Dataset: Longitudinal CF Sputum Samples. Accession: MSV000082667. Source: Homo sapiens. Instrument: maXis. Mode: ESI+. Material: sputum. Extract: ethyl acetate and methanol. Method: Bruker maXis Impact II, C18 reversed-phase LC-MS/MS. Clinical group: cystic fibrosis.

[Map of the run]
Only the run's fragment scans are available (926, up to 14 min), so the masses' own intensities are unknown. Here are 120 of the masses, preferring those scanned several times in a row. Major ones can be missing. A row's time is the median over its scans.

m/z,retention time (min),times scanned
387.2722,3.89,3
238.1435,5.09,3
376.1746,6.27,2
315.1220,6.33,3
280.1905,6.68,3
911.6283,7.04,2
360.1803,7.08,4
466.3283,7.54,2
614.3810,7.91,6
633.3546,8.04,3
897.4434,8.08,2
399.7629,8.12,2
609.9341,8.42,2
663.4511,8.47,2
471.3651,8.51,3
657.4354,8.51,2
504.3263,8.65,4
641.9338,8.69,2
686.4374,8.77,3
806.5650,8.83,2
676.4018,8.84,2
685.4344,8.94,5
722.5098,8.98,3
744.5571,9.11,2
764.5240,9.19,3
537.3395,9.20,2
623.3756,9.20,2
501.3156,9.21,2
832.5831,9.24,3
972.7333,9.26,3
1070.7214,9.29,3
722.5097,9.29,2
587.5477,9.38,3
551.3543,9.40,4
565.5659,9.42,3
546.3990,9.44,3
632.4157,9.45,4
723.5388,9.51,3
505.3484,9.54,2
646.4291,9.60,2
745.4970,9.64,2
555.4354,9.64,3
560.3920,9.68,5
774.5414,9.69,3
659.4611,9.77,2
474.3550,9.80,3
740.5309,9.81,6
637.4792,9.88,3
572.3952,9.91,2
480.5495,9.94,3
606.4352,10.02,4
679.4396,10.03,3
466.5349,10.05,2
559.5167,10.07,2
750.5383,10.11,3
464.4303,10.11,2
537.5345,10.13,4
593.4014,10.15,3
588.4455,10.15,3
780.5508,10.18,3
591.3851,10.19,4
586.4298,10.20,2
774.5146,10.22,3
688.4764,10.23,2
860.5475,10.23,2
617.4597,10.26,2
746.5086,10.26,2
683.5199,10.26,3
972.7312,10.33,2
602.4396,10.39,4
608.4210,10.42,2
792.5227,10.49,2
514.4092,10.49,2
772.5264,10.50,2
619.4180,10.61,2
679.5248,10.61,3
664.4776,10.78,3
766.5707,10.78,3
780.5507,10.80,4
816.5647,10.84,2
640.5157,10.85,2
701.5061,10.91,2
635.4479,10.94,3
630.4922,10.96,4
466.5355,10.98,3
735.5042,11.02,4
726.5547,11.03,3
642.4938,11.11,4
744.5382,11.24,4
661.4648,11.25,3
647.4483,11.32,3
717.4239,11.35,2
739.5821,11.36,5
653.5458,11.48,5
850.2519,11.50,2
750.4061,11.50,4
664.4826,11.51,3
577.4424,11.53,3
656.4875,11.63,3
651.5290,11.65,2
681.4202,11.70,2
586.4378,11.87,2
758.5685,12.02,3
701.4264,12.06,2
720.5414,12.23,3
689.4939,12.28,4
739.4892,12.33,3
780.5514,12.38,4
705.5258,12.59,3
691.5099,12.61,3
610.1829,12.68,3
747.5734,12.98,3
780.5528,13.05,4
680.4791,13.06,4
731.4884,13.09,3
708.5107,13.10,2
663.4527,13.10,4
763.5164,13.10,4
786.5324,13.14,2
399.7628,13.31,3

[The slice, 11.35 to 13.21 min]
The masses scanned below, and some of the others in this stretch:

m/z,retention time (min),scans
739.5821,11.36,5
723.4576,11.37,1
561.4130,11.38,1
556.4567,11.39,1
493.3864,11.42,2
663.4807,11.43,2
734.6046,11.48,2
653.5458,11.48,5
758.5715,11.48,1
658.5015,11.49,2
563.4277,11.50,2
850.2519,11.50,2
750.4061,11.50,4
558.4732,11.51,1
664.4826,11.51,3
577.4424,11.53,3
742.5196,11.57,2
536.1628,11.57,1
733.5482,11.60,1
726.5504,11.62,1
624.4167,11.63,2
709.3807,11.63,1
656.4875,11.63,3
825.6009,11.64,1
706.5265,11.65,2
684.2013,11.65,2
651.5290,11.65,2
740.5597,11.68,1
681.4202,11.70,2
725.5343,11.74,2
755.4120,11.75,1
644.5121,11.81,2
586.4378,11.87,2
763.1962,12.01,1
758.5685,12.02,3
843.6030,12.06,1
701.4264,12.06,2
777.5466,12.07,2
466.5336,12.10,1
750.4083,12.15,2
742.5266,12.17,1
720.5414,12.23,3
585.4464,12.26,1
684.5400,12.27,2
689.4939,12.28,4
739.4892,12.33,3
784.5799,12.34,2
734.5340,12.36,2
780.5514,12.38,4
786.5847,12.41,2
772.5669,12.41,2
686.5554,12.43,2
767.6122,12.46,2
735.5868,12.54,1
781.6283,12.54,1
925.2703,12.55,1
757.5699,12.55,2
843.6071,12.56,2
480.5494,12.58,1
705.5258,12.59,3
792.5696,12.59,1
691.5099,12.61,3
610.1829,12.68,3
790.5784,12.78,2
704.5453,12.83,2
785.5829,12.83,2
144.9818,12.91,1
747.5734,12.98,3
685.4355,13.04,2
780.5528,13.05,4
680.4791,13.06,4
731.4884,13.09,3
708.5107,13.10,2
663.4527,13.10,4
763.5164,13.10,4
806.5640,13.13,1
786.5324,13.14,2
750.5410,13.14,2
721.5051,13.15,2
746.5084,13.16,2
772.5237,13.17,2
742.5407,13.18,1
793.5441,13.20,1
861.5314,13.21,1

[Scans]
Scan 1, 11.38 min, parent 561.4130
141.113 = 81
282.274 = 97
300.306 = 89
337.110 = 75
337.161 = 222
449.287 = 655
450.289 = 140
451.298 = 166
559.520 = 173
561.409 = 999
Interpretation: Ranked ion formulas (unconfirmed): C29H57N2O8+ 0.09.

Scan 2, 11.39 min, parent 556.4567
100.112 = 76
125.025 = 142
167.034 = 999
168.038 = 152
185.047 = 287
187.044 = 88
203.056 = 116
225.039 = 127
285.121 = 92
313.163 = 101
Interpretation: Low-mass fragments fit 100.112 C6H14N+.

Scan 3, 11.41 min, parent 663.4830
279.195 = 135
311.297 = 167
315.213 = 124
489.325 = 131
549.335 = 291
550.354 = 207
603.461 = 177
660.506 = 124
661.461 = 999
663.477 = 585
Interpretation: Losses from the precursor: C2H4O2 to 603.461.

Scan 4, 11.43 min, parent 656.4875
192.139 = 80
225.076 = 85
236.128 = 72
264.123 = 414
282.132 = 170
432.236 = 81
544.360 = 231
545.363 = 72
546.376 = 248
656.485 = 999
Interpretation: Ranked ion formulas (unconfirmed): C40H66NO6+ 0.55. Assuming C40H66NO6+: assigned product ions: 546.376 C32H52NO6+, 544.360 C32H50NO6+, 432.236 C24H34NO6+, 282.132 C14H20NO5+, 264.123 C14H18NO4+, 236.128 C13H18NO3+, 225.076 C11H13O5+, 192.139 C12H18NO+.

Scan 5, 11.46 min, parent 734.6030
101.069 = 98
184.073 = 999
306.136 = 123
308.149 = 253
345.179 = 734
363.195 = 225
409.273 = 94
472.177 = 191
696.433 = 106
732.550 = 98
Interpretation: Level 3: PC O-33:0 | C41H84NO7P | [M+H]+.
Annotated peaks:
  m/z 184.073 C5H15NO4P+
  m/z 409.273 C20H42O6P+

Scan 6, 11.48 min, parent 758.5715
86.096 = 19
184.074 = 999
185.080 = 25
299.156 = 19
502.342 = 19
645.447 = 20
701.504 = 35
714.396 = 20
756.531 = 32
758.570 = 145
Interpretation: Level 3: PC 34:2 | C42H80NO8P | [M+H]+.

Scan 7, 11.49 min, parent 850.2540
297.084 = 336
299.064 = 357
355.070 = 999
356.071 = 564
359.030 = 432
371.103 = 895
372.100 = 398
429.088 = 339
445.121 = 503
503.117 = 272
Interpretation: Reads as siloxane background ion. A better scan would help confirm this.

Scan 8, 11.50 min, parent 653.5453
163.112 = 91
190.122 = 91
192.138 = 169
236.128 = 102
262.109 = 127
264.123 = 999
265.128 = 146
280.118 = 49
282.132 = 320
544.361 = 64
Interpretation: Ranked ion formulas (unconfirmed): C38H73N2O6+ 0.09.

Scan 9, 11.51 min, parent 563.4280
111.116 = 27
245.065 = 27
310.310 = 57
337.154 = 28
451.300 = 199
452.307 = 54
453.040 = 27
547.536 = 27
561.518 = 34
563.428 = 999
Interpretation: Best ion formula, uncertain: C32H60NaO6+.

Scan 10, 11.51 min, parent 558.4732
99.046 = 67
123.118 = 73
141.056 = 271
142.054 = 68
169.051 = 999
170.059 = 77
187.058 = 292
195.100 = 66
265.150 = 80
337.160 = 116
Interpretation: Best ion formula, uncertain: C32H64NO6+.

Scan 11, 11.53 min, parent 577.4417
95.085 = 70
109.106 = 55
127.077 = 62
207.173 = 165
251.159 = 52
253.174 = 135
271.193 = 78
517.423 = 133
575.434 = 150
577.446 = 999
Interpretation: Best ion formula, uncertain: C35H61O6+. A better scan would help confirm this.

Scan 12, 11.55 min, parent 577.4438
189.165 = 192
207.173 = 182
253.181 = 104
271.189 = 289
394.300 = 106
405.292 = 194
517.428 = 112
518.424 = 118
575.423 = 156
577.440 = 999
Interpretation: Best ion formula, uncertain: C35H61O6+. A better scan would help confirm this.

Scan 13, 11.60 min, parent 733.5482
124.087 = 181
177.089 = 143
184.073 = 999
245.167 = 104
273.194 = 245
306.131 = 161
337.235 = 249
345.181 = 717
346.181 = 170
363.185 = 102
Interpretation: Best ion formula, uncertain: C39H78N2O8P+.
Annotated peaks:
  m/z 184.073 C5H15NO4P+
  m/z 273.194 C17H25N2O+

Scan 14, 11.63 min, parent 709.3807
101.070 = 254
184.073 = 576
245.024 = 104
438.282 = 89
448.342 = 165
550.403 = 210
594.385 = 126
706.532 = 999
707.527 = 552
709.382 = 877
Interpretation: Low-mass fragments fit 101.070 C4H9N2O+.

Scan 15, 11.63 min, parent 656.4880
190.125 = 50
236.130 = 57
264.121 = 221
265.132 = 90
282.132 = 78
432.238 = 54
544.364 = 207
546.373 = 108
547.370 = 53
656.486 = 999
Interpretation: Ranked ion formulas (unconfirmed): C37H70NO6S+ 0.20.

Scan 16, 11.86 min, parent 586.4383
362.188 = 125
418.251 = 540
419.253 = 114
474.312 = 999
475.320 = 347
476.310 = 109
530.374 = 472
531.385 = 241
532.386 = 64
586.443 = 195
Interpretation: C36H61NO3P+; most likely C36H60NO3P as [M+H]+. No structure assigned. Class: Benzene and substituted derivatives.
Ranked candidates for C36H60NO3P [M+H]+:
  CCCCN(CCCC)P(=O)(Oc1ccc(C(C)(C)C)cc1C(C)(C)C)Oc1ccc(C(C)(C)C)cc1C(C)(C)C (in silico): 11%
  CC(C)(C)c1cc(C(C)(C)C)c(OP(N)(=O)Oc2c(C(C)(C)C)cc(C(C)(C)C)cc2C(C)(C)C)c(C(C)(C)C)c1 (in silico): 3%
  something else: 86%
Annotated peaks:
  m/z 362.188 C20H29NO3P+
  m/z 418.251 C24H37NO3P+
  m/z 474.312 C28H45NO3P+
  m/z 530.374 C32H53NO3P+ (loss of C4H8)
  m/z 586.443 C36H61NO3P+ precursor

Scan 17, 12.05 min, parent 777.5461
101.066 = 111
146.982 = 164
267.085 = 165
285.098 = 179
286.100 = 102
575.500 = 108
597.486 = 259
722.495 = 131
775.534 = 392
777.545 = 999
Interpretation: Losses from the precursor: C6H12O6 to 597.486.

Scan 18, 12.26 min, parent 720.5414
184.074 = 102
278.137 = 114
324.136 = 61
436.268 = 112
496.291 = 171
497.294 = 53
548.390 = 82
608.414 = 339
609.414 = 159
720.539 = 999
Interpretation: Ranked ion formulas (unconfirmed): C42H74NO8+ 0.40.

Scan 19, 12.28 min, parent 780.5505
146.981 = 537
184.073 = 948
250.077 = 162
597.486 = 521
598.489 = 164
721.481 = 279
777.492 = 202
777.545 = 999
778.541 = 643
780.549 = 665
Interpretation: The ion is C44H79NO8P+.

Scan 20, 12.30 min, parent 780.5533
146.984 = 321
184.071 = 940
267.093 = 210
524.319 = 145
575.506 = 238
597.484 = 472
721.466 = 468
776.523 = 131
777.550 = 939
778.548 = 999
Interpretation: Best ion formula, uncertain: C44H79NO8P+.

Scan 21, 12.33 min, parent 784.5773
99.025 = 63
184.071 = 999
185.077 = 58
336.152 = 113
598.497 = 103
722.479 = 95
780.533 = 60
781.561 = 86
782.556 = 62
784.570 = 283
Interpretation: Tentatively the lipid PC 36:3 (C44H82NO8P, [M+H]+).
Annotated peaks:
  m/z 184.071 C5H15NO4P+
  m/z 598.497 C35H69NO4P+

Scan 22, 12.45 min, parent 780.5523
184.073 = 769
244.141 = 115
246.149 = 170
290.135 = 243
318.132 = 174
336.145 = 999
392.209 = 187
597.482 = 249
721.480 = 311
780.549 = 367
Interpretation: Best ion formula, uncertain: C44H79NO8P+. Class: Glycerophospholipids.
Annotated peaks:
  m/z 184.073 C5H15NO4P+
  m/z 246.149 C15H20NO2+
  m/z 721.480 C41H70O8P+ (loss of C3H9N)
  m/z 780.549 C44H79NO8P+ precursor

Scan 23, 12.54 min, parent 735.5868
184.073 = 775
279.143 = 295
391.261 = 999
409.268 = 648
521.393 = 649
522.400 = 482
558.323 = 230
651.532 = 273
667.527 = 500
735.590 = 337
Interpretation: Losses from the precursor: C5H8 to 667.527. Ranked ion formulas (unconfirmed): C41H84O8P+ 0.41.

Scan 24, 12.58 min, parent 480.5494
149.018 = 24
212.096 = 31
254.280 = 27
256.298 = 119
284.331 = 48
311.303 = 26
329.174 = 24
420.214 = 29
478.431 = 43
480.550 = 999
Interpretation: Best ion formula, uncertain: C33H70N+.

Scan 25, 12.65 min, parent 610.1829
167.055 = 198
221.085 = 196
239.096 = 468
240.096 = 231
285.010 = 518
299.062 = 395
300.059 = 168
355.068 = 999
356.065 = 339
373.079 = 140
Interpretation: Reads as siloxane background ion. A better scan would help confirm this.

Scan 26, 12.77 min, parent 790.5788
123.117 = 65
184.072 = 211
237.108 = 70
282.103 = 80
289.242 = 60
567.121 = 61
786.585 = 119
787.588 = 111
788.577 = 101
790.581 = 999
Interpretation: Low-mass fragments fit 123.117 C9H15+.

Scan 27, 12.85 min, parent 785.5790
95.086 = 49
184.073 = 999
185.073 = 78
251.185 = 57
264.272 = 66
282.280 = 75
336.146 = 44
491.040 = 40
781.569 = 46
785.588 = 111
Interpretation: Best ion formula, uncertain: C43H82N2O8P+.
Annotated peaks:
  m/z 95.086 C7H11+
  m/z 184.073 C5H15NO4P+
  m/z 251.185 C12H27O5+
  m/z 282.280 C18H36NO+

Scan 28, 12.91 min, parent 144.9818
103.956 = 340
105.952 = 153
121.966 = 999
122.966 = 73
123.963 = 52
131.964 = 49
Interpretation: Reads as inorganic or metal-containing ion.

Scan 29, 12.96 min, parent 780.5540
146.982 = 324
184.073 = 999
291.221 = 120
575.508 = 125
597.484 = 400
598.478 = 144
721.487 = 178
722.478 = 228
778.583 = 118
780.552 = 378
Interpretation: Probably PC 36:5, C44H78NO8P, as [M+H]+.
Annotated peaks:
  m/z 184.073 C5H15NO4P+
  m/z 722.478 C40H69NO8P+ (loss of C4H10)
  m/z 780.552 C44H79NO8P+ precursor

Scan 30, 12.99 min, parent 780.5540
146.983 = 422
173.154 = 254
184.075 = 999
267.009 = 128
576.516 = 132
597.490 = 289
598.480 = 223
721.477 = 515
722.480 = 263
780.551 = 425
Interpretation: Probably PC 36:5, C44H78NO8P, as [M+H]+.
Annotated peaks:
  m/z 146.983 C4H4O4P+
  m/z 173.154 C10H21O2+
  m/z 184.075 C12H10NO+
  m/z 597.490 C39H65O4+
  m/z 721.477 C41H70O8P+ (loss of C3H9N)
  m/z 722.480 C40H69NO8P+ (loss of C4H10)

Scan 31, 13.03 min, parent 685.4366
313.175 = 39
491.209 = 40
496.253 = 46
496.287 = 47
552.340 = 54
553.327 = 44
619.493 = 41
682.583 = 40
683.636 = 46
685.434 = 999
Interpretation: Best ion formula, uncertain: C42H63NaO4P+. Another ion of the same compound would help confirm this.

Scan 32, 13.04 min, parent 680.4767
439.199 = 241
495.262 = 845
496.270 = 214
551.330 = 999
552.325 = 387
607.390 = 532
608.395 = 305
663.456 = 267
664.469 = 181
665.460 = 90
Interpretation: Best ion formula, uncertain: C42H67NO4P+. Class: Organic phosphoric acids and derivatives.
Annotated peaks:
  m/z 439.199 C26H32O4P+
  m/z 495.262 C30H40O4P+
  m/z 551.330 C34H48O4P+
  m/z 552.325 C33H47NO4P+
  m/z 607.390 C38H56O4P+ (loss of C4H11N)
  m/z 663.456 C42H64O4P+ (loss of NH3)

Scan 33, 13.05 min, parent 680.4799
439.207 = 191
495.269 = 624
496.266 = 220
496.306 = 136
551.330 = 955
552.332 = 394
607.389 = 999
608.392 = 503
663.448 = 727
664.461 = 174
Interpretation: [M+NH4]+ of C42H63O4P; probably Tris(2,4-di-tert-butylphenyl)phosphate, CC(C)(C)c1ccc(OP(=O)(Oc2ccc(C(C)(C)C)cc2C(C)(C)C)Oc2ccc(C(C)(C)C)cc2C(C)(C)C)c(C(C)(C)C)c1 or a near isomer. Class: Organic phosphoric acids and derivatives.
Ranked candidates for C42H63O4P [M+NH4]+:
  Tris(2,4-di-tert-butylphenyl)phosphate, CC(C)(C)c1ccc(OP(=O)(Oc2ccc(C(C)(C)C)cc2C(C)(C)C)Oc2ccc(C(C)(C)C)cc2C(C)(C)C)c(C(C)(C)C)c1: 40%
  something else: 60%
Annotated peaks:
  m/z 495.269 C30H40O4P+
  m/z 551.330 C34H48O4P+
  m/z 607.389 C38H56O4P+ (loss of C4H11N)
  m/z 663.448 C42H64O4P+ (loss of NH3)

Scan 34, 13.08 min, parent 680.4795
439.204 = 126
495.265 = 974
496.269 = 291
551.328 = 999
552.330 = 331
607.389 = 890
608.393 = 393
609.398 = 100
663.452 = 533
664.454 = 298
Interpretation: [M+NH4]+ of C42H63O4P; probably Tris(2,4-di-tert-butylphenyl)phosphate, CC(C)(C)c1ccc(OP(=O)(Oc2ccc(C(C)(C)C)cc2C(C)(C)C)Oc2ccc(C(C)(C)C)cc2C(C)(C)C)c(C(C)(C)C)c1 or a near isomer. Class: Organic phosphoric acids and derivatives.
Ranked candidates for C42H63O4P [M+NH4]+:
  Tris(2,4-di-tert-butylphenyl)phosphate, CC(C)(C)c1ccc(OP(=O)(Oc2ccc(C(C)(C)C)cc2C(C)(C)C)Oc2ccc(C(C)(C)C)cc2C(C)(C)C)c(C(C)(C)C)c1: 40%
  something else: 60%
Annotated peaks:
  m/z 439.204 C26H32O4P+
  m/z 495.265 C30H40O4P+
  m/z 551.328 C34H48O4P+
  m/z 607.389 C38H56O4P+ (loss of C4H11N)
  m/z 663.452 C42H64O4P+ (loss of NH3)

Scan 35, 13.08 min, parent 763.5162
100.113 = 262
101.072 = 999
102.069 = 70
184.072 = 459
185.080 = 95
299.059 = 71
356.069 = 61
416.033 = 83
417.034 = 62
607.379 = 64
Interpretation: Low-mass fragments fit 101.072 C4H9N2O+, 100.113 C6H14N+.

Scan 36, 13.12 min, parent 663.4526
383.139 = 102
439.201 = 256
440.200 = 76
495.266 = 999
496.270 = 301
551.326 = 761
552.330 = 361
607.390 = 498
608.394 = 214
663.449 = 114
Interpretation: Elutes with scan 33, and together they fit one molecule, C42H63O4P, as [M+NH4]+ there and [M+H]+ here. Tris(2,4-di-tert-butylphenyl)phosphate, C42H63O4P, [M+H]+, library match (level 2). SMILES O(c1ccc(C(C)(C)C)cc1C(C)(C)C)P(=O)(Oc1ccc(C(C)(C)C)cc1C(C)(C)C)Oc1ccc(C(C)(C)C)cc1C(C)(C)C. (Organic phosphoric acids and derivatives).
Annotated peaks:
  m/z 383.139 C22H24O4P+
  m/z 439.201 C26H32O4P+
  m/z 495.266 C30H40O4P+
  m/z 551.326 C34H48O4P+
  m/z 607.390 C38H56O4P+ (loss of C4H8)
  m/z 663.449 C42H64O4P+ precursor

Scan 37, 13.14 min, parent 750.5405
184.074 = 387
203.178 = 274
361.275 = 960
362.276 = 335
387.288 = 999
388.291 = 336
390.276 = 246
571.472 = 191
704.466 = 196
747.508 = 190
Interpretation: The ion is C43H77NO7P+. Class: Glycerophospholipids.
Annotated peaks:
  m/z 203.178 C15H23+
  m/z 361.275 C23H37O3+
  m/z 387.288 C25H39O3+
  m/z 571.472 C37H63O4+

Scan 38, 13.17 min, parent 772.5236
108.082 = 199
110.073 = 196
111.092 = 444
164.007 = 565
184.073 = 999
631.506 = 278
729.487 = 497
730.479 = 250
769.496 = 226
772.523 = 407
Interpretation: The ion is C43H76NNaO7P+. Class: Glycerophospholipids. Another ion of the same compound would help confirm this.
Annotated peaks:
  m/z 108.082 C7H10N+
  m/z 164.007 C2H8NNaO4P+
  m/z 729.487 C41H71NaO7P+ (loss of C2H5N)
  m/z 730.479 C40H70NNaO7P+ (loss of C3H6)
  m/z 772.523 C43H76NNaO7P+ precursor

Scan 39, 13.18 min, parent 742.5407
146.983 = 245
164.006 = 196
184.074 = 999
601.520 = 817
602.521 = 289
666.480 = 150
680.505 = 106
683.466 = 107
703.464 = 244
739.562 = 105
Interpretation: The ion is C41H77NO8P+. Class: Glycerophospholipids.
Annotated peaks:
  m/z 146.983 C4H4O4P+
  m/z 601.520 C39H69O4+
  m/z 666.480 C38H69NO6P+ (loss of C3H8O2)
  m/z 683.466 C38H68O8P+ (loss of C3H9N)

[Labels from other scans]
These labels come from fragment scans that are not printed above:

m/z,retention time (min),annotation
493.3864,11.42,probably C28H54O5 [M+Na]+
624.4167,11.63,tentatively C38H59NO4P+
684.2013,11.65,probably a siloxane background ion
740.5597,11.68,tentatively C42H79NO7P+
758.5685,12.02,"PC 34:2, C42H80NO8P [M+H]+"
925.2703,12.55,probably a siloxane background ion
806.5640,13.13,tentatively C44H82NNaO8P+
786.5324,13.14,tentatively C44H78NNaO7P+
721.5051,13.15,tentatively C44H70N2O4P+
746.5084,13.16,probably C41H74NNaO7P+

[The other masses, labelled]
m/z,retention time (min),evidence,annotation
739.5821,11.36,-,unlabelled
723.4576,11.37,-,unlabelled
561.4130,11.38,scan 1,unlabelled
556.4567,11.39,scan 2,unlabelled
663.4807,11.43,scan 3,unlabelled
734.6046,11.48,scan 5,"PC O-33:0, C41H84NO7P [M+H]+"
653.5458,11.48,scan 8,unlabelled
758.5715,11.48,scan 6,"PC 34:2, C42H80NO8P [M+H]+"
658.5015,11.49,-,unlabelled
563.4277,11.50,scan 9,tentatively C32H60NaO6+
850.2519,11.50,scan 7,probably a siloxane background ion
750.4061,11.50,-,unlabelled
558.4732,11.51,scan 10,tentatively C32H64NO6+
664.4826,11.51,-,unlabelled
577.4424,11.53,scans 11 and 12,tentatively C35H61O6+
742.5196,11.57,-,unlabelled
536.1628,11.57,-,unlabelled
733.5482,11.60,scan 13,tentatively C39H78N2O8P+
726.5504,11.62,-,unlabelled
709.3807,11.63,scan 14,unlabelled
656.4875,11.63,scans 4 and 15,unlabelled
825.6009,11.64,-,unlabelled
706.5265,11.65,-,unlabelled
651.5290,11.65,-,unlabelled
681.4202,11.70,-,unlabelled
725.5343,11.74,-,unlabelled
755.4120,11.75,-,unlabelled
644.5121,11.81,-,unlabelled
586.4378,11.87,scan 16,probably C36H60NO3P [M+H]+
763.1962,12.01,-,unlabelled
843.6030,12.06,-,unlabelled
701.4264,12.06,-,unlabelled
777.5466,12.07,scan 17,unlabelled
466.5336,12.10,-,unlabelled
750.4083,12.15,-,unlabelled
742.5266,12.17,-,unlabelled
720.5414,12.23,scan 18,unlabelled
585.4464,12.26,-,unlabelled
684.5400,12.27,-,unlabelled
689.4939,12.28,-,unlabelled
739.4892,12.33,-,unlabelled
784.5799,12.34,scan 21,"tentatively PC 36:3, C44H82NO8P [M+H]+"
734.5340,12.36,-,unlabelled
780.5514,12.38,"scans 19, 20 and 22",probably C44H79NO8P+
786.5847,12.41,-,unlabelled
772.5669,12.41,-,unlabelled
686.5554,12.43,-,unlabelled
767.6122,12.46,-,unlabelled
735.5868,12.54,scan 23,unlabelled
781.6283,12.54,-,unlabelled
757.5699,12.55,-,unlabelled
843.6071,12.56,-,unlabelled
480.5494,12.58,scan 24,tentatively C33H70N+
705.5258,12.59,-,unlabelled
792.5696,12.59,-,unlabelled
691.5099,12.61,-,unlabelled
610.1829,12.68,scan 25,probably a siloxane background ion
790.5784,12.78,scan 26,unlabelled
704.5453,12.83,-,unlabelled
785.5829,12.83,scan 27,tentatively C43H82N2O8P+
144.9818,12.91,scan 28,probably an inorganic or metal-containing ion
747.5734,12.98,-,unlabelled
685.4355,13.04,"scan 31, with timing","probably [M+Na]+ of the molecule that gives 663.4527 (putatively Tris(2,4-di-tert-butylphenyl)phosphate), usually a lab contaminant"
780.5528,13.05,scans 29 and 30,"likely PC 36:5, C44H78NO8P [M+H]+"
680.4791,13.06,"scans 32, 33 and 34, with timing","probably [M+NH4]+ of the molecule that gives 663.4527 (putatively Tris(2,4-di-tert-butylphenyl)phosphate), usually a lab contaminant"
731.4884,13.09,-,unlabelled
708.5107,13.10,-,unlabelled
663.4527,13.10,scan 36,"putatively Tris(2,4-di-tert-butylphenyl)phosphate, C42H63O4P [M+H]+, usually a lab contaminant"
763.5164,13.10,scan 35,unlabelled
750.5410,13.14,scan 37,C43H77NO7P+
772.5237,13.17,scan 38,probably C43H76NNaO7P+
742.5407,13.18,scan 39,C41H77NO8P+
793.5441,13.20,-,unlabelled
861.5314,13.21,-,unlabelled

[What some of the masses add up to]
- At 13.10 min, 3 masses probably come from one molecule, putatively Tris(2,4-di-tert-butylphenyl)phosphate (C42H63O4P), usually a lab contaminant: 663.4527 [M+H]+, 685.4355 [M+Na]+ and 680.4791 [M+NH4]+.